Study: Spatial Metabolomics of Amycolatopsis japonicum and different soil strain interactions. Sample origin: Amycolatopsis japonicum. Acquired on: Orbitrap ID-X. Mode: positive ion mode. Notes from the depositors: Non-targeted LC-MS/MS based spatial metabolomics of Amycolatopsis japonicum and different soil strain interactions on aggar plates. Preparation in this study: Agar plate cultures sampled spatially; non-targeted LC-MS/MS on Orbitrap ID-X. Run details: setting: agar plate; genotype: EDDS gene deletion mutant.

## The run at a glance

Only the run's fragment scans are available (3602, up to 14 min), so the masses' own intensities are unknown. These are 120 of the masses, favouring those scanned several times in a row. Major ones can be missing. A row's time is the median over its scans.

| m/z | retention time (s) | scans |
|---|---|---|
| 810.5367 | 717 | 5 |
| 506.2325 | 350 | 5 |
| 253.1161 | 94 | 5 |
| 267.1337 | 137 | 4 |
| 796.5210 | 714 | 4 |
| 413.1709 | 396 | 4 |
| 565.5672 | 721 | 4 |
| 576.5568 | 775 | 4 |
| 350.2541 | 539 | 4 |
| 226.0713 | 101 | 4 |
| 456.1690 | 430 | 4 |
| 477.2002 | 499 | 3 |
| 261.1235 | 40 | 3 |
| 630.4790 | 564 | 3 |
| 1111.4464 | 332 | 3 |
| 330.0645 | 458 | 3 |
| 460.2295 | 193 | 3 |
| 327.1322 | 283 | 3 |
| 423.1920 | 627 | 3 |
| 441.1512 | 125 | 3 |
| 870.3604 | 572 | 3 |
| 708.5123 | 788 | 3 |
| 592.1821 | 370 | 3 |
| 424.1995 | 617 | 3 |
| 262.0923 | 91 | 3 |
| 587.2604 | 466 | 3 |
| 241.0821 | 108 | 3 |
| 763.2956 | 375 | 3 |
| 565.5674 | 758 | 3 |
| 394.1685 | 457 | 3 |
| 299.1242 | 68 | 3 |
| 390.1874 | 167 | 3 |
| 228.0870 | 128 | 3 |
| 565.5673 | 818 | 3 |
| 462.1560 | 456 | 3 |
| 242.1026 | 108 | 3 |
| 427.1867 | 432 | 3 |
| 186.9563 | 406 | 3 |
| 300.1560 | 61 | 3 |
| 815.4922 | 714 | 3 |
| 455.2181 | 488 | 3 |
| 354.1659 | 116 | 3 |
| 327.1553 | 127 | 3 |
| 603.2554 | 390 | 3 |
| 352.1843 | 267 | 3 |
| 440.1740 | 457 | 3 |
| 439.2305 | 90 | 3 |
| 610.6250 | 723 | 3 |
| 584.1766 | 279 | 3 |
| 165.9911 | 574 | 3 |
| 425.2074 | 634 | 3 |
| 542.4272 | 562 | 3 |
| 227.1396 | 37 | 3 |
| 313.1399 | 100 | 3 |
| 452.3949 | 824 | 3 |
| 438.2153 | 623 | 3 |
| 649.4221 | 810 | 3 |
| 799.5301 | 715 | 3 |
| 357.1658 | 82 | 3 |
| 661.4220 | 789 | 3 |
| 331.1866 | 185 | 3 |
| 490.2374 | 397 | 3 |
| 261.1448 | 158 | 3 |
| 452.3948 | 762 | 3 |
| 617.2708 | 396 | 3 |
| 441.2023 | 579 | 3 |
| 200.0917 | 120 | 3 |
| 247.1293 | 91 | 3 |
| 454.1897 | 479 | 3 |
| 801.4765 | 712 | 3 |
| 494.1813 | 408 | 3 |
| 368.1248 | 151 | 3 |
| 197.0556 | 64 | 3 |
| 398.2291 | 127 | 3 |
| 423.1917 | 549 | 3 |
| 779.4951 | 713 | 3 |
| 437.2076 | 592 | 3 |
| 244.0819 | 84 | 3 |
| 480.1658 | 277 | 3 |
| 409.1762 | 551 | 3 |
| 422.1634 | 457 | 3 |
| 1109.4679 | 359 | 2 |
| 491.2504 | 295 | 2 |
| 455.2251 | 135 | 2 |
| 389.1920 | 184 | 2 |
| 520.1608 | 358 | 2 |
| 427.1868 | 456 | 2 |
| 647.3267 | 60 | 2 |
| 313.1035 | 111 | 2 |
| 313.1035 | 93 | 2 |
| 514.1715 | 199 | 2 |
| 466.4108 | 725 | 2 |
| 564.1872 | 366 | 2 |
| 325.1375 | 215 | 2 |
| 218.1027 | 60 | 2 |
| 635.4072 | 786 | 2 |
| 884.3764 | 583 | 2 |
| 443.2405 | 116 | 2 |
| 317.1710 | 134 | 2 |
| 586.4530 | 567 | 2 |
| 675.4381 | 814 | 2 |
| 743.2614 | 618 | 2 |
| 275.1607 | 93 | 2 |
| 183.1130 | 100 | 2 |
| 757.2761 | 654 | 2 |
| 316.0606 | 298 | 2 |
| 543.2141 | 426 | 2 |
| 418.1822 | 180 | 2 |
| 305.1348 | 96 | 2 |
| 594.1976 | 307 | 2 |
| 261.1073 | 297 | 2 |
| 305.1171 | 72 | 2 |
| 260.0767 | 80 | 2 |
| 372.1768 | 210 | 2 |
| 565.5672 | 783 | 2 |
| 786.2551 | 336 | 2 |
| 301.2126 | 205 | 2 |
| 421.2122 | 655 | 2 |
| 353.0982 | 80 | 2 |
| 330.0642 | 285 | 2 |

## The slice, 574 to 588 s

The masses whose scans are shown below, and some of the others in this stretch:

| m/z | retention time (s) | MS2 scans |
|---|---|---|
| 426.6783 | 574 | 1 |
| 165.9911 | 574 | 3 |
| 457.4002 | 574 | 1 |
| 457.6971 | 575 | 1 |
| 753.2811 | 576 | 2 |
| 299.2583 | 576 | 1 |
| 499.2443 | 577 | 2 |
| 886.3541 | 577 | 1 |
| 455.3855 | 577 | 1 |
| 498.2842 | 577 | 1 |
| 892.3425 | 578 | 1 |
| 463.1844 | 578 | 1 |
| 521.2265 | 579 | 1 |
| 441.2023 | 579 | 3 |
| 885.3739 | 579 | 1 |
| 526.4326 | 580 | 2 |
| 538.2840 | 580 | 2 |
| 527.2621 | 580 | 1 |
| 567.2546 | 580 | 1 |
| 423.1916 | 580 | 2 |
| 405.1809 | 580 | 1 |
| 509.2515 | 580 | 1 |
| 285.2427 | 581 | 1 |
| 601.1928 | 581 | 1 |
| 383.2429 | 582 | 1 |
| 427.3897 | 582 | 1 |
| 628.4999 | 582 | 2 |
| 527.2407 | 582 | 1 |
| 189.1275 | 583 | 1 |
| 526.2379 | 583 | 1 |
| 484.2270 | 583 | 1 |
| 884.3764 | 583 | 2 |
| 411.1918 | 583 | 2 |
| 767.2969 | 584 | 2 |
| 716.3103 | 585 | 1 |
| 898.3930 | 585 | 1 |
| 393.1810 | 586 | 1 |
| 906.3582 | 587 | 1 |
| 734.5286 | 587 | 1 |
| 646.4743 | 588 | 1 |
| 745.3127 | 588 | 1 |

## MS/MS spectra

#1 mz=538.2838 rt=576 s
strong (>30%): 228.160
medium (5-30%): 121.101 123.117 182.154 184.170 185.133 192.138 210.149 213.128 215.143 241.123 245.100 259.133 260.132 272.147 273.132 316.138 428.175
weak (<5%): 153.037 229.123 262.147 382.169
Formula candidates: C28H44NO7S+ 0.67; C22H45NNaO12+ 0.10. If C28H44NO7S+: peaks explained: 382.169 C19H28NO5S+, 273.132 C17H21OS+, 272.147 C17H22NS+, 262.147 C12H24NO3S+, 260.132 C12H22NO3S+, 259.133 C16H19O3+, 245.100 C15H17OS+, 241.123 C16H17O2+, 229.123 C15H17O2+, 228.160 C12H22NO3+, 215.143 C15H19O+, 213.128 C15H17O+, 210.149 C12H20NO2+, 192.138 C12H18NO+, 185.133 C14H17+, 184.170 C11H22NO+, 182.154 C11H20NO+, 123.117 C9H15+, 121.101 C9H13+. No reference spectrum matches.

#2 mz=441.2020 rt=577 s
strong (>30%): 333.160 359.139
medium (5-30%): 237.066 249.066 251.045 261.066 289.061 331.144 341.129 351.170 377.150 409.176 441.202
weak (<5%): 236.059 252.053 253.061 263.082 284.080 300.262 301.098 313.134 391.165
C24H29N2O6+; most likely C24H28N2O6 as [M+H]+. No structure assigned. Likely class: Diazanaphthalenes.
Peaks:
441.202 = C24H29N2O6+ (precursor)
409.176 = C23H25N2O5+ loss of CH4O
391.165 = C23H23N2O4+
377.150 = C22H21N2O4+
359.139 = C22H19N2O3+
351.170 = C21H23N2O3+ loss of C3H6O3
341.129 = C22H17N2O2+
333.160 = C21H21N2O2+
331.144 = C21H19N2O2+
253.061 = C14H9N2O3+
249.066 = C15H9N2O2+
237.066 = C14H9N2O2+

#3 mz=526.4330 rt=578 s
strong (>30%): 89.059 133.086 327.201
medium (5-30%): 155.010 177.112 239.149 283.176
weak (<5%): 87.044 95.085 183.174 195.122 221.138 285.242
C27H60NO8+; most likely C27H56O8 as [M+NH4]+. No structure assigned. Likely class: Organooxygen compounds.
Candidates for C27H56O8 [M+NH4]+, with the chance of each:
19% CCCCCCCCCCCCCOCCOCCOCCOCCOCCOCCOCCO
10% CCCCCCCCCCCC(C)OCCOCCOCCOCCOCCOCCOCCO (in silico)
71% not listed
Peaks:
327.201 = C14H31O8+
285.242 = C17H33O3+
283.176 = C12H27O7+
239.149 = C10H23O6+
183.174 = C12H23O+

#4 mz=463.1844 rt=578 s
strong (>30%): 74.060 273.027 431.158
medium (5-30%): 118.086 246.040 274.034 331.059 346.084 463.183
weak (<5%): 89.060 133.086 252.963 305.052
Elutes with scan 2, and together they fit one molecule, C24H28N2O6, as [M+H]+ there and [M+Na]+ here. That would make the ion C24H28N2NaO6+.
Peaks:
463.183 = C24H28N2NaO6+ (precursor)
431.158 = C23H24N2NaO5+ loss of CH4O
274.034 = C13H8NO6+
246.040 = C12H8NO5+
118.086 = C5H12NO2+
74.060 = C3H8NO+

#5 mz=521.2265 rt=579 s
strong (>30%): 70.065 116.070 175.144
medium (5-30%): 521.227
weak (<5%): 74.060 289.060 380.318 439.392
By mass alone: 116.070 C5H10NO2+, 70.065 C4H8N+. Possible markers: 70.065 (proline immonium). Formula: undetermined. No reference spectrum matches.

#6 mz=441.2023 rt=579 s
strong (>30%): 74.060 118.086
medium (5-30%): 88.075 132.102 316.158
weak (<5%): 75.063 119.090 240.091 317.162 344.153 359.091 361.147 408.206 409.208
C24H29N2O6+; most likely C24H28N2O6 as [M+H]+. No structure assigned. Likely class: Diazanaphthalenes. This scan alone may not settle the call.
Peaks:
132.102 = C6H14NO2+
118.086 = C5H12NO2+
88.075 = C4H10NO+
74.060 = C3H8NO+

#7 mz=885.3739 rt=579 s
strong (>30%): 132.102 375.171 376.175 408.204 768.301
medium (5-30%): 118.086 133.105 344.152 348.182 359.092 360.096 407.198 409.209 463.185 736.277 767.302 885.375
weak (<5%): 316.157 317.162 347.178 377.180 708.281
By mass alone: 132.102 C6H14NO2+, 118.086 C5H12NO2+. Formula: undetermined. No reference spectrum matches.

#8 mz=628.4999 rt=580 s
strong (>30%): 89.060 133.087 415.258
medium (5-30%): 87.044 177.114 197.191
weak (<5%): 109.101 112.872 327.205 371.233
Ion formula probably C32H70NO10+. This scan alone may not settle the call.
Candidates for C32H66O10 [M+NH4]+, with the chance of each:
24% CCCCCCCCCCCCCCOCCOCCOCCOCCOCCOCCOCCOCCOCCO
76% not listed
Peaks:
133.087 = C6H13O3+
109.101 = C8H13+
89.060 = C4H9O2+
87.044 = C4H7O2+

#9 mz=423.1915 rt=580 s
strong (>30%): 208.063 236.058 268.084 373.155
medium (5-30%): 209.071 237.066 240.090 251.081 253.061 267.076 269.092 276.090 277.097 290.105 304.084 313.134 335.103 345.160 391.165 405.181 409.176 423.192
C24H27N2O5+; most likely C24H26N2O5 as [M+H]+. No structure assigned. Likely class: Diazanaphthalenes.
Peaks:
423.192 = C24H27N2O5+ (precursor)
409.176 = C23H25N2O5+ loss of CH2
405.181 = C24H25N2O4+ loss of H2O
391.165 = C23H23N2O4+ loss of CH4O
373.155 = C23H21N2O3+
345.160 = C22H21N2O2+ loss of C2H6O3
335.103 = C19H15N2O4+ loss of C5H12O
313.134 = C21H17N2O+
277.097 = C17H13N2O2+
269.092 = C15H13N2O3+
268.084 = C15H12N2O3+•
267.076 = C15H11N2O3+
253.061 = C14H9N2O3+
251.081 = C15H11N2O2+
240.090 = C14H12N2O2+•
237.066 = C14H9N2O2+
236.058 = C14H8N2O2+•
209.071 = C13H9N2O+
208.063 = C13H8N2O+•

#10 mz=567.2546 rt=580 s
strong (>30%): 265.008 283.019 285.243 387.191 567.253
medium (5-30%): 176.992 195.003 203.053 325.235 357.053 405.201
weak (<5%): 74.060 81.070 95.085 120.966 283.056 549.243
Tentatively the lipid LPI 14:0 (C23H45O12P, [M+Na]+).
Peaks:
567.253 = C23H45NaO12P+ (precursor)
405.201 = C17H35NaO7P+
387.191 = C17H33NaO6P+
325.235 = C17H34NaO4+
285.243 = C17H33O3+
283.019 = C6H13NaO9P+
265.008 = C6H11NaO8P+
203.053 = C6H12NaO6+
195.003 = C3H9NaO6P+
176.992 = C3H7NaO5P+
95.085 = C7H11+
81.070 = C6H9+

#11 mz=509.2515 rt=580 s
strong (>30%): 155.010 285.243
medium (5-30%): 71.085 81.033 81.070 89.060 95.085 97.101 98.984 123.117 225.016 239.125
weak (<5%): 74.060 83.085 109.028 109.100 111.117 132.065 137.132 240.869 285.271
Tentatively the lipid LPI 14:0 (C23H45O12P, [M+H-2H2O]+). This ion alone may not settle the call.
Peaks:
285.243 = C17H33O3+
225.016 = C6H10O7P+
155.010 = C3H8O5P+
123.117 = C9H15+
98.984 = H4O4P+
97.101 = C7H13+
95.085 = C7H11+
89.060 = C4H9O2+
83.085 = C6H11+
81.070 = C6H9+
81.033 = C5H5O+
71.085 = C5H11+

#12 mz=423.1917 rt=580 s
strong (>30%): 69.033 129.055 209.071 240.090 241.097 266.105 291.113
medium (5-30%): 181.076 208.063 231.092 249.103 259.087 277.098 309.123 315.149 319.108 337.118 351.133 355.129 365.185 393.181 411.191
C24H27N2O5+; most likely C24H26N2O5 as [M+H]+. No structure assigned.
Peaks:
393.181 = C23H25N2O4+ loss of CH2O
365.185 = C22H25N2O3+ loss of C2H2O2
355.129 = C19H19N2O5+ loss of C5H8
351.133 = C20H19N2O4+ loss of C4H8O
337.118 = C19H17N2O4+ loss of C5H10O
319.108 = C19H15N2O3+
315.149 = C21H19N2O+
309.123 = C18H17N2O3+
291.113 = C18H15N2O2+
277.098 = C17H13N2O2+
266.105 = C16H14N2O2+•
259.087 = C17H11N2O+
249.103 = C16H13N2O+
241.097 = C14H13N2O2+
240.090 = C14H12N2O2+•
231.092 = C16H11N2+
209.071 = C13H9N2O+
208.063 = C13H8N2O+•
181.076 = C12H9N2+
129.055 = C6H9O3+
69.033 = C4H5O+

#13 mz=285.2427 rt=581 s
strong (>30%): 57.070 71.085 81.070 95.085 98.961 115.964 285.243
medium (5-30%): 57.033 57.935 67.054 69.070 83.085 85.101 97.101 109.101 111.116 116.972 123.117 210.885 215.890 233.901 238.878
Composition C17H33O3+; not identified further. Likely class: Glycerolipids.
Peaks:
285.243 = C17H33O3+ (precursor)
123.117 = C9H15+
111.116 = C8H15+
109.101 = C8H13+
97.101 = C7H13+
95.085 = C7H11+
85.101 = C6H13+
83.085 = C6H11+
81.070 = C6H9+
71.085 = C5H11+
69.070 = C5H9+
67.054 = C5H7+
57.070 = C4H9+
57.033 = C3H5O+

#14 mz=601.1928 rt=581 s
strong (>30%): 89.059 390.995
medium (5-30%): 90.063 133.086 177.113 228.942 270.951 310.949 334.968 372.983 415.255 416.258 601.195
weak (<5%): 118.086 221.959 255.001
By mass alone: 133.086 C6H13O3+, 89.059 C4H9O2+. Possible markers: 133.086 (polyethylene glycol unit), 89.059 (polyethylene glycol unit). Formula: undetermined. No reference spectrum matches.

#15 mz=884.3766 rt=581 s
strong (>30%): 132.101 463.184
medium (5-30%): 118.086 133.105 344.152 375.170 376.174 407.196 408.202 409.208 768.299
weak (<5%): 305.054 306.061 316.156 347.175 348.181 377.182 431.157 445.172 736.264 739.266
By mass alone: 132.101 C6H14NO2+, 118.086 C5H12NO2+. Formula: undetermined. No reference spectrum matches.

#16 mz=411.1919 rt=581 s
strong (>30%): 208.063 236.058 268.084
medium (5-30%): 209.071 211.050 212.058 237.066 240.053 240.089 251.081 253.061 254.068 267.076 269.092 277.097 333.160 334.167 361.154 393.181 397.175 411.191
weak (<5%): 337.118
Composition C23H27N2O5+; not identified further. Likely class: Diazanaphthalenes.
Peaks:
411.191 = C23H27N2O5+ (precursor)
397.175 = C22H25N2O5+ loss of CH2
393.181 = C23H25N2O4+ loss of H2O
361.154 = C22H21N2O3+
337.118 = C19H17N2O4+ loss of C4H10O
333.160 = C21H21N2O2+ loss of C2H6O3
277.097 = C17H13N2O2+
269.092 = C15H13N2O3+
268.084 = C15H12N2O3+•
267.076 = C15H11N2O3+
253.061 = C14H9N2O3+
251.081 = C15H11N2O2+
240.089 = C14H12N2O2+•
237.066 = C14H9N2O2+
236.058 = C14H8N2O2+•
211.050 = C12H7N2O2+
209.071 = C13H9N2O+
208.063 = C13H8N2O+•

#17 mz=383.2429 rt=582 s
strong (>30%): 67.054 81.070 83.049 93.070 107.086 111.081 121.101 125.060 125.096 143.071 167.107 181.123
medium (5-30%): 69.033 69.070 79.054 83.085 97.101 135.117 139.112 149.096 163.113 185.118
C21H35O6+; most likely C21H34O6 as [M+H]+. No structure assigned. Likely class: Carboxylic acids and derivatives.
Peaks:
185.118 = C10H17O3+
181.123 = C11H17O2+
167.107 = C10H15O2+
163.113 = C11H15O+
149.096 = C10H13O+
143.071 = C7H11O3+
139.112 = C9H15O+
135.117 = C10H15+
125.096 = C8H13O+
125.060 = C7H9O2+
121.101 = C9H13+
111.081 = C7H11O+
107.086 = C8H11+
97.101 = C7H13+
93.070 = C7H9+
83.085 = C6H11+
83.049 = C5H7O+
81.070 = C6H9+
79.054 = C6H7+
69.070 = C5H9+
69.033 = C4H5O+
67.054 = C5H7+

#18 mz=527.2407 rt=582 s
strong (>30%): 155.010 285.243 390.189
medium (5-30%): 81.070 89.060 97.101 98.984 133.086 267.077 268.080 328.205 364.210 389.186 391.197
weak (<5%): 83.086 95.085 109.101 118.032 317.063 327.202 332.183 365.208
By mass alone: 133.086 C6H13O3+, 97.101 C7H13+, 89.060 C4H9O2+, 81.070 C6H9+. Formula: undetermined. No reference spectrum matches.

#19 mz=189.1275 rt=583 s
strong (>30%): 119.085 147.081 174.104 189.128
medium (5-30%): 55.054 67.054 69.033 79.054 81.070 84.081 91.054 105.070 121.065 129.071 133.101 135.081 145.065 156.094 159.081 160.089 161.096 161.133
Losses from the precursor: CO to 161.133, C2H4 to 161.096, C3H6 to 147.081, C5H8 to 121.065. By mass alone: 161.133 C12H17+, 135.081 C9H11O+, 133.101 C10H13+, 121.065 C8H9O+, 119.085 C9H11+, 105.070 C8H9+, 91.054 C7H7+, 81.070 C6H9+, 79.054 C6H7+, 69.033 C4H5O+, 67.054 C5H7+, 55.054 C4H7+. Possible markers: 91.054 (benzyl or tropylium). Formula: undetermined. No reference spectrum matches.

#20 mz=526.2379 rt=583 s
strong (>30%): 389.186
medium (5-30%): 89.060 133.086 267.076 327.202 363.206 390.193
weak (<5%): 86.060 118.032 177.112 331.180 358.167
By mass alone: 133.086 C6H13O3+, 89.060 C4H9O2+. Possible markers: 89.060 (polyethylene glycol unit). Formula: undetermined. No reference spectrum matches.

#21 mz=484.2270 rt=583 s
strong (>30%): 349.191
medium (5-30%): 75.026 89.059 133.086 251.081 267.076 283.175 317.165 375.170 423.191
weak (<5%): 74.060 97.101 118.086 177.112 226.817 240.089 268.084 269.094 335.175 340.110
By mass alone: 133.086 C6H13O3+, 89.059 C4H9O2+. Possible markers: 133.086 (polyethylene glycol unit), 89.059 (polyethylene glycol unit). Formula: undetermined. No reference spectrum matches.

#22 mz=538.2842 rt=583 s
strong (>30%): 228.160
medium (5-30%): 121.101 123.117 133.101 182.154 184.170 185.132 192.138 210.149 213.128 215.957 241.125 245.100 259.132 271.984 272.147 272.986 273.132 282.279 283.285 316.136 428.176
By mass alone: 133.101 C10H13+, 123.117 C9H15+, 121.101 C9H13+. Formula: undetermined. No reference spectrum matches.

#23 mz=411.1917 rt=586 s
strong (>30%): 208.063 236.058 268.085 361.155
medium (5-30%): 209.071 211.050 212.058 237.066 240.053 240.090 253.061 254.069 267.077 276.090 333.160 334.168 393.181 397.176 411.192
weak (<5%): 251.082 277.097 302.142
Tentatively COC(=O)c1cccc2nc3c(C(O)C(CCC(C)C)C(=O)OC)cccc3nc12 or a related isomer (C23H26N2O5, [M+H]+). Likely class: Diazanaphthalenes.
Candidates for C23H26N2O5 [M+H]+, with the chance of each:
14% COC(=O)c1cccc2nc3c(C(O)C(CCC(C)C)C(=O)OC)cccc3nc12
5% CCCCCC(C(=O)OC)C(O)c1cccc2nc3c(C(=O)OC)cccc3nc12
81% not listed
Peaks:
411.192 = C23H27N2O5+ (precursor)
397.176 = C22H25N2O5+ loss of CH2
393.181 = C23H25N2O4+ loss of H2O
361.155 = C22H21N2O3+
333.160 = C21H21N2O2+ loss of C2H6O3
277.097 = C17H13N2O2+
268.085 = C15H12N2O3+•
267.077 = C15H11N2O3+
254.069 = C14H10N2O3+•
253.061 = C14H9N2O3+
251.082 = C15H11N2O2+
237.066 = C14H9N2O2+
236.058 = C14H8N2O2+•
211.050 = C12H7N2O2+
209.071 = C13H9N2O+
208.063 = C13H8N2O+•

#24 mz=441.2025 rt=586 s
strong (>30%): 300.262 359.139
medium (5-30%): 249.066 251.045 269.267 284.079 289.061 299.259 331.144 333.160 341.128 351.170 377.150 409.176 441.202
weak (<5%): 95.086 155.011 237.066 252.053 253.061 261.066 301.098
C24H29N2O6+; most likely C24H28N2O6 as [M+H]+. No structure assigned. Likely class: Diazanaphthalenes.
Peaks:
441.202 = C24H29N2O6+ (precursor)
409.176 = C23H25N2O5+ loss of CH4O
377.150 = C22H21N2O4+
359.139 = C22H19N2O3+
351.170 = C21H23N2O3+ loss of C3H6O3
341.128 = C22H17N2O2+
333.160 = C21H21N2O2+
331.144 = C21H19N2O2+
249.066 = C15H9N2O2+
237.066 = C14H9N2O2+

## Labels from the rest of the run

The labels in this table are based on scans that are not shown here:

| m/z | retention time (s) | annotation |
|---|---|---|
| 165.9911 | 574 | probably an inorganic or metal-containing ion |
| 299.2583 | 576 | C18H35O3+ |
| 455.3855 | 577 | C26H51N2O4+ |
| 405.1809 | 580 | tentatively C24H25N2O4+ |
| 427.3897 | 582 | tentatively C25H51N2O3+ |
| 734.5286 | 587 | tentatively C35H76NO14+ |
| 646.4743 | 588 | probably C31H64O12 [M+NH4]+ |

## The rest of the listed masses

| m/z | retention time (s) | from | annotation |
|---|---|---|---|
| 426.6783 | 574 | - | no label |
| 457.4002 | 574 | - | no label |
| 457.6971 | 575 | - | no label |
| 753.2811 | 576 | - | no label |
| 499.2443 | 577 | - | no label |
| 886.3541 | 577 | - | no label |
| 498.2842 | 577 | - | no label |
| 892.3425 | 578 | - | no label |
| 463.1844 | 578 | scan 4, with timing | probably [M+Na]+ of the molecule that gives 441.2023 (C24H28N2O6) |
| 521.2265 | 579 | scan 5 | no label |
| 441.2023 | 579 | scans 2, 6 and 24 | probably C24H28N2O6 [M+H]+ |
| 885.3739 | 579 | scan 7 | no label |
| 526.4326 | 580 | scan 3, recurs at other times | probably C27H56O8 [M+NH4]+ (perhaps background, or a peak's tail) |
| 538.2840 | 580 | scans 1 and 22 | no label |
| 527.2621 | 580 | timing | probably [M+H-H2O]+ of the molecule that gives 509.2515 (tentatively LPI 14:0) |
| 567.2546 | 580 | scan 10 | tentatively LPI 14:0, C23H45O12P [M+Na]+ |
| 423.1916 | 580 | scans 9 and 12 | probably C24H26N2O5 [M+H]+ |
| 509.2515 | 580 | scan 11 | tentatively LPI 14:0, C23H45O12P [M+H-2H2O]+ |
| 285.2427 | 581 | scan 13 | C17H33O3+ |
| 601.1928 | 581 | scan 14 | no label |
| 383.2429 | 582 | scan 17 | probably C21H34O6 [M+H]+ |
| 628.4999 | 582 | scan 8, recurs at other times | tentatively C32H70NO10+ (perhaps background, or a peak's tail) |
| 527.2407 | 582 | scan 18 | no label |
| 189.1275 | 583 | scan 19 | no label |
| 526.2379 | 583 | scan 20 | no label |
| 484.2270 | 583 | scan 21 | no label |
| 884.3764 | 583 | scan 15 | no label |
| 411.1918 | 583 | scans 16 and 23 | tentatively COC(=O)c1cccc2nc3c(C(O)C(CCC(C)C)C(=O)OC)cccc3nc12 or an isomer, C23H26N2O5 [M+H]+ |
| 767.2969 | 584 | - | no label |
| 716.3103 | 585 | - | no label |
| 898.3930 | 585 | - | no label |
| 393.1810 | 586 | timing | probably [M+H-H2O]+ of the molecule that gives 411.1918 (C23H26N2O5) |
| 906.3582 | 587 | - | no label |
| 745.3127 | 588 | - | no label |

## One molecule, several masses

- At 579 s, 2 masses probably come from one molecule, C24H28N2O6: 441.2023 [M+H]+ and 463.1844 [M+Na]+.
- At 580 s, 2 masses probably come from one molecule, tentatively LPI 14:0 (C23H45O12P): 509.2515 [M+H-2H2O]+ and 527.2621 [M+H-H2O]+.
- At 583 s, 2 masses probably come from one molecule, tentatively COC(=O)c1cccc2nc3c(C(O)C(CCC(C)C)C(=O)OC)cccc3nc12 or an isomer (C23H26N2O5): 411.1918 [M+H]+ and 393.1810 [M+H-H2O]+.